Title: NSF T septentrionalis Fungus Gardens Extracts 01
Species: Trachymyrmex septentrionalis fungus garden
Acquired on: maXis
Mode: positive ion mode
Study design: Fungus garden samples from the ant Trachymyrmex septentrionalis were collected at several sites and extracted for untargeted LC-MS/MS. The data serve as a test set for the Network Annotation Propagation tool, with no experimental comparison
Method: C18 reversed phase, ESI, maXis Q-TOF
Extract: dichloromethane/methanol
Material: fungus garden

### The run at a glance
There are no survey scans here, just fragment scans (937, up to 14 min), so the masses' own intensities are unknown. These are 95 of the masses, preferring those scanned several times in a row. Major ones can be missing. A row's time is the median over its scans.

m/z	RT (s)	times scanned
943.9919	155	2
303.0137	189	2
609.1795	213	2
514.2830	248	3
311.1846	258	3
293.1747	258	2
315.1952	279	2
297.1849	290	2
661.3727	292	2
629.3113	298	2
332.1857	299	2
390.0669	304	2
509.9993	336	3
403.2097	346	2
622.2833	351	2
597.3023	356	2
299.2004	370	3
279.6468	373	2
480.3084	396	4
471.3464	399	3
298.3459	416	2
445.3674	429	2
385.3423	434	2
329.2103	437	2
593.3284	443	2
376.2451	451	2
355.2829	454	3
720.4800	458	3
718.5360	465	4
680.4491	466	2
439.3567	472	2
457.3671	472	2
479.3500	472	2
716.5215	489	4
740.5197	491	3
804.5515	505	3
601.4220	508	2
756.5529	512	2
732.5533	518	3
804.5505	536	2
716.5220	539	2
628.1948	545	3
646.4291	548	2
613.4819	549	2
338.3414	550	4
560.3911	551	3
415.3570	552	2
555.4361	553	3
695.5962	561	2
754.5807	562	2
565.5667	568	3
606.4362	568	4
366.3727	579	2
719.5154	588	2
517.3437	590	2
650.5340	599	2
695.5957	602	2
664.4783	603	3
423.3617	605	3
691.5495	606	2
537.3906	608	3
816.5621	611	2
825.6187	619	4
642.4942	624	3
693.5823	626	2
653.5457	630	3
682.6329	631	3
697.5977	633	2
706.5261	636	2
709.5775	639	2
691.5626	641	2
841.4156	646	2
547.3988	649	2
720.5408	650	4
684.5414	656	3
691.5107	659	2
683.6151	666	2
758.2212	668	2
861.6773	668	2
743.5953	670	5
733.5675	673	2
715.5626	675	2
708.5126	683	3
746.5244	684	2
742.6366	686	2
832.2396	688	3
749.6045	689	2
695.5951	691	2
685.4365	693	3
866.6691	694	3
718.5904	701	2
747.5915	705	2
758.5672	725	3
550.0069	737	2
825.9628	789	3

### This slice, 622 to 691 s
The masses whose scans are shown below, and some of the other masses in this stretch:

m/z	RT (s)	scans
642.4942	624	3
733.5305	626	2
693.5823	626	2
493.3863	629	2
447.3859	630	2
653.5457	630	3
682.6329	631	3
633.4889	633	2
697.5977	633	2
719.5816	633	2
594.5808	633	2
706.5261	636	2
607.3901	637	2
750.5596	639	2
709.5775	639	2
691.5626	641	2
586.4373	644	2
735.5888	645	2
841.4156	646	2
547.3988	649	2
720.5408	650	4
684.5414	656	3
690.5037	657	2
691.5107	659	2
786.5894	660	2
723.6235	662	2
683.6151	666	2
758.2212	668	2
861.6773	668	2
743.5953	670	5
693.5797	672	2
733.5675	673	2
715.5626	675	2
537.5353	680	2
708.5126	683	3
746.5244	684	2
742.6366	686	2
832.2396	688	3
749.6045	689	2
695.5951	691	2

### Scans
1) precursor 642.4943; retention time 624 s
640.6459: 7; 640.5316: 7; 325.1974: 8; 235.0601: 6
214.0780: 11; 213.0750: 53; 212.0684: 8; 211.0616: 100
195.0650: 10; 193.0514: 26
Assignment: Tentative composition C36H68NO8+.
Peak assignments:
  235.0601: C12H11O5+
  213.0750: C10H13O5+
  211.0616: C13H9NO2+•
  195.0650: C10H11O4+
  193.0514: C13H7NO+•

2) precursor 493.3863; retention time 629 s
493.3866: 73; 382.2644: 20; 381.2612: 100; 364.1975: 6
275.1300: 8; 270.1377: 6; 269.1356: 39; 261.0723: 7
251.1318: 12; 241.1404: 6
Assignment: Ion C28H54NaO5+, likely [M+Na]+ of C28H54O5; structure open.
Possible structures for C28H54O5 [M+Na]+ (probability):
  2-ethylhexyl 6-[6-(2-ethylhexoxy)-6-oxohexoxy]hexanoate, CCCCC(CC)COC(=O)CCCCCOCCCCCC(=O)OCC(CC)CCCC, p=21%
  CCCCC(CC)COC(=O)CC(OCC(CC)CCCC)C(=O)OCC(CC)CCCC (in silico), p=3%
  other, p=76%
Peak assignments:
  493.3866: precursor
  381.2612: C20H38NaO5+
  269.1356: C12H22NaO5+
  241.1404: C11H22NaO4+

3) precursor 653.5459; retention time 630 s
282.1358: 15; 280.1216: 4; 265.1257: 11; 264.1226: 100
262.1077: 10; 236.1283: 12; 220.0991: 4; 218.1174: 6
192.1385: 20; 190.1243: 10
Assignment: Tentative composition C38H73N2O6+. This ion alone may not settle the call.
Peak assignments:
  264.1226: C14H18NO4+
  262.1077: C14H16NO4+
  236.1283: C13H18NO3+
  218.1174: C13H16NO2+
  192.1385: C12H18NO+

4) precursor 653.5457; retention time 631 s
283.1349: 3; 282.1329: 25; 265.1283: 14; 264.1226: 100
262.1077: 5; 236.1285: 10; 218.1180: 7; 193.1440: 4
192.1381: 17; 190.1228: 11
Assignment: Tentative composition C38H73N2O6+. This ion alone may not settle the call.
Peak assignments:
  282.1329: C14H20NO5+
  264.1226: C14H18NO4+
  262.1077: C14H16NO4+
  236.1285: C13H18NO3+
  218.1180: C13H16NO2+
  192.1381: C12H18NO+
  190.1228: C12H16NO+

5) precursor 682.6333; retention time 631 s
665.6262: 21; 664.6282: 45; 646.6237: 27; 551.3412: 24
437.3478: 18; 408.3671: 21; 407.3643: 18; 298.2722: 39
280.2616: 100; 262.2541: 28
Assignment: Ion formula C42H84NO5+; adduct and structure open.

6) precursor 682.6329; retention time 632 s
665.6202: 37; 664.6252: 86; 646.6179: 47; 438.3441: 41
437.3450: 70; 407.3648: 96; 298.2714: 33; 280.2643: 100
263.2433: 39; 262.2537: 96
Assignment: Tentatively the lipid Cer 42:1;O4 (C42H83NO5, [M+H]+).

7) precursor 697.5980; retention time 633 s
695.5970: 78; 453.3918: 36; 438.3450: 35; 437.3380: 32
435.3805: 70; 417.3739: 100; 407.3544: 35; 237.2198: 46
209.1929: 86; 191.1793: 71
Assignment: Tentative composition C42H81O7+. A better scan would help confirm this. Some main peaks are unassigned, so the spectrum may be mixed.

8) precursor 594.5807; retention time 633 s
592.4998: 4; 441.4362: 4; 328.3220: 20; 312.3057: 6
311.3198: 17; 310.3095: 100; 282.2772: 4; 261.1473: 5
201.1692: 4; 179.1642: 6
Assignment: Ion formula C38H76NO3+; adduct and structure open.
Peak assignments:
  328.3220: C20H42NO2+
  310.3095: C20H40NO+

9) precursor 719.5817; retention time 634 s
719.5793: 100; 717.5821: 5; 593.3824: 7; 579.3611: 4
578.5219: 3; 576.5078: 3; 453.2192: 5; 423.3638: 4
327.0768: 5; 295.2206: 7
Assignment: Tentative composition C42H80NaO7+. This ion alone may not settle the call.

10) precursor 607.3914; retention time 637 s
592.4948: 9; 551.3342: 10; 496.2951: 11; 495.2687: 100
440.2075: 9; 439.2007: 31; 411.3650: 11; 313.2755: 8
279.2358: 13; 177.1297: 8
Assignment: Tentative composition C38H56O4P+. A better scan would help confirm this.

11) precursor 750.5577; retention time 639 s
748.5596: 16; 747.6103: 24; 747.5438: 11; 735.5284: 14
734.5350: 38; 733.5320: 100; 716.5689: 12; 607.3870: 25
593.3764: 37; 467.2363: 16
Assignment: Mass differences fit NH3 to 733.5320, H2S to 716.5689. Formula: undetermined. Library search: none.

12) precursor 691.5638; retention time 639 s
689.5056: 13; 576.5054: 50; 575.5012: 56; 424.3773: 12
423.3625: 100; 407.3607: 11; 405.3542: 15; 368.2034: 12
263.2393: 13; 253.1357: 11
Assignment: Tentative composition C44H76NaO4+.
Peak assignments:
  423.3625: C30H47O+

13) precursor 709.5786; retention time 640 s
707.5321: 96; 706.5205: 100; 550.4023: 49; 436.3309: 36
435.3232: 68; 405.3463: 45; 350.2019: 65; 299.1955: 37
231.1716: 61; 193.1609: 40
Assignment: Tentative composition C46H77O5+. A better scan would help confirm this. Some main peaks are unassigned, so the spectrum may be mixed.

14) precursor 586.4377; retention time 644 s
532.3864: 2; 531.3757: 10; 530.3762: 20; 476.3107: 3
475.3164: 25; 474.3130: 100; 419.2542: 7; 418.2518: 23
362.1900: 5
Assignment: Ion C36H61NO3P+, likely [M+H]+ of C36H60NO3P; structure open. Class: Benzene and substituted derivatives.
Possible structures for C36H60NO3P [M+H]+ (probability):
  CCCCN(CCCC)P(=O)(Oc1ccc(C(C)(C)C)cc1C(C)(C)C)Oc1ccc(C(C)(C)C)cc1C(C)(C)C (in silico), p=11%
  CC(C)(C)c1cc(C(C)(C)C)c(OP(N)(=O)Oc2c(C(C)(C)C)cc(C(C)(C)C)cc2C(C)(C)C)c(C(C)(C)C)c1 (in silico), p=3%
  other, p=86%
Peak assignments:
  530.3762: C32H53NO3P+
  474.3130: C28H45NO3P+
  418.2518: C24H37NO3P+

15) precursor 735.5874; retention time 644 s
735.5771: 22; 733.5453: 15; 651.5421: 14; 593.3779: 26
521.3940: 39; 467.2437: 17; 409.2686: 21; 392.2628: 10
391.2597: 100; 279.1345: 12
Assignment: Tentative composition C43H79N2O7+.
Peak assignments:
  521.3940: C30H53N2O5+
  409.2686: C22H37N2O5+
  391.2597: C22H35N2O4+
  279.1345: C14H19N2O4+

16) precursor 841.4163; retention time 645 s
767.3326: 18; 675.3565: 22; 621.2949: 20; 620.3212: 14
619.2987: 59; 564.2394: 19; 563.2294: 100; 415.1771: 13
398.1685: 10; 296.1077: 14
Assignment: Tentative composition C49H61O12+. A better scan would help confirm this.

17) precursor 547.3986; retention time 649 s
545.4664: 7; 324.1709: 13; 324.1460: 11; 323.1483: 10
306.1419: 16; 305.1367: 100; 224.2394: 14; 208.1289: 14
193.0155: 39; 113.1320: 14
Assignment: Ion C33H55O6+, likely [M+H]+ of C33H54O6; structure open. A better scan would help confirm this.
Possible structures for C33H54O6 [M+H]+ (probability):
  Tris(2-ethylhexyl)trimellitate, CCCCC(CC)COC(=O)c1ccc(C(=O)OCC(CC)CCCC)c(C(=O)OCC(CC)CCCC)c1, p=39%
  trioctyl benzene-1,2,4-tricarboxylate, CCCCCCCCOC(=O)c1ccc(C(=O)OCCCCCCCC)c(C(=O)OCCCCCCCC)c1, p=28%
  trioctan-2-yl benzene-1,2,4-tricarboxylate, CCCCCCC(C)OC(=O)c1ccc(C(=O)OC(C)CCCCCC)c(C(=O)OC(C)CCCCCC)c1, p=3%
  other, p=30%
Peak assignments:
  323.1483: C17H23O6+
  305.1367: C17H21O5+
  113.1320: C8H17+

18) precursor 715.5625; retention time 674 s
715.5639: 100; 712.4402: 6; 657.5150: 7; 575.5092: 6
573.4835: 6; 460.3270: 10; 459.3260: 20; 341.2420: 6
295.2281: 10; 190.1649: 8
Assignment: Tentative composition C46H76NaO4+. A better scan would help confirm this.

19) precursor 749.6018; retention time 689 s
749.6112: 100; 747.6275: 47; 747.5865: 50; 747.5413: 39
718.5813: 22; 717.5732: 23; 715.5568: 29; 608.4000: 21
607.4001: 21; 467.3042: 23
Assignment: Mass differences fit CH4O to 717.5732. Formula: undetermined. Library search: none.

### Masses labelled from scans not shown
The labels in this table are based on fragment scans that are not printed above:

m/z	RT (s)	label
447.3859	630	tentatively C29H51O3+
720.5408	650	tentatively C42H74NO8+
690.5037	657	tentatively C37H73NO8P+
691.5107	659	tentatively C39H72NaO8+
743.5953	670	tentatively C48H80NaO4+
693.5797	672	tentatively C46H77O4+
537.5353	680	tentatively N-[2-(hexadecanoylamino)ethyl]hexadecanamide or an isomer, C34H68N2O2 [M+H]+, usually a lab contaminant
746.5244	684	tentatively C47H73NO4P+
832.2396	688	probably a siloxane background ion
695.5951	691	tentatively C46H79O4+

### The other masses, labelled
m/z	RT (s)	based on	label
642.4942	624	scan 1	tentatively C36H68NO8+
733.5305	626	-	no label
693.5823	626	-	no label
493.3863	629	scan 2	probably C28H54O5 [M+Na]+
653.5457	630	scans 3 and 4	tentatively C38H73N2O6+
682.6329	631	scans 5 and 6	tentatively Cer 42:1;O4, C42H83NO5 [M+H]+
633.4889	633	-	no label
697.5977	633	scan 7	tentatively C42H81O7+ (the spectrum may be mixed)
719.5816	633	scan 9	tentatively C42H80NaO7+
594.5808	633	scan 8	C38H76NO3+
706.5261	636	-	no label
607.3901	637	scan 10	tentatively C38H56O4P+
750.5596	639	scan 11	no label
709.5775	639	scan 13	tentatively C46H77O5+ (the spectrum may be mixed)
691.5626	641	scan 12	tentatively C44H76NaO4+
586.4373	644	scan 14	probably C36H60NO3P [M+H]+
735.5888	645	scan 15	tentatively C43H79N2O7+
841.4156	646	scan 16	tentatively C49H61O12+
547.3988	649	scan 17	probably C33H54O6 [M+H]+
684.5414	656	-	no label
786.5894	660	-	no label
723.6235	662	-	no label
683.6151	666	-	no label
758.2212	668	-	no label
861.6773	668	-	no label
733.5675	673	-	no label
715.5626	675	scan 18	tentatively C46H76NaO4+
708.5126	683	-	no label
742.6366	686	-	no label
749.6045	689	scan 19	no label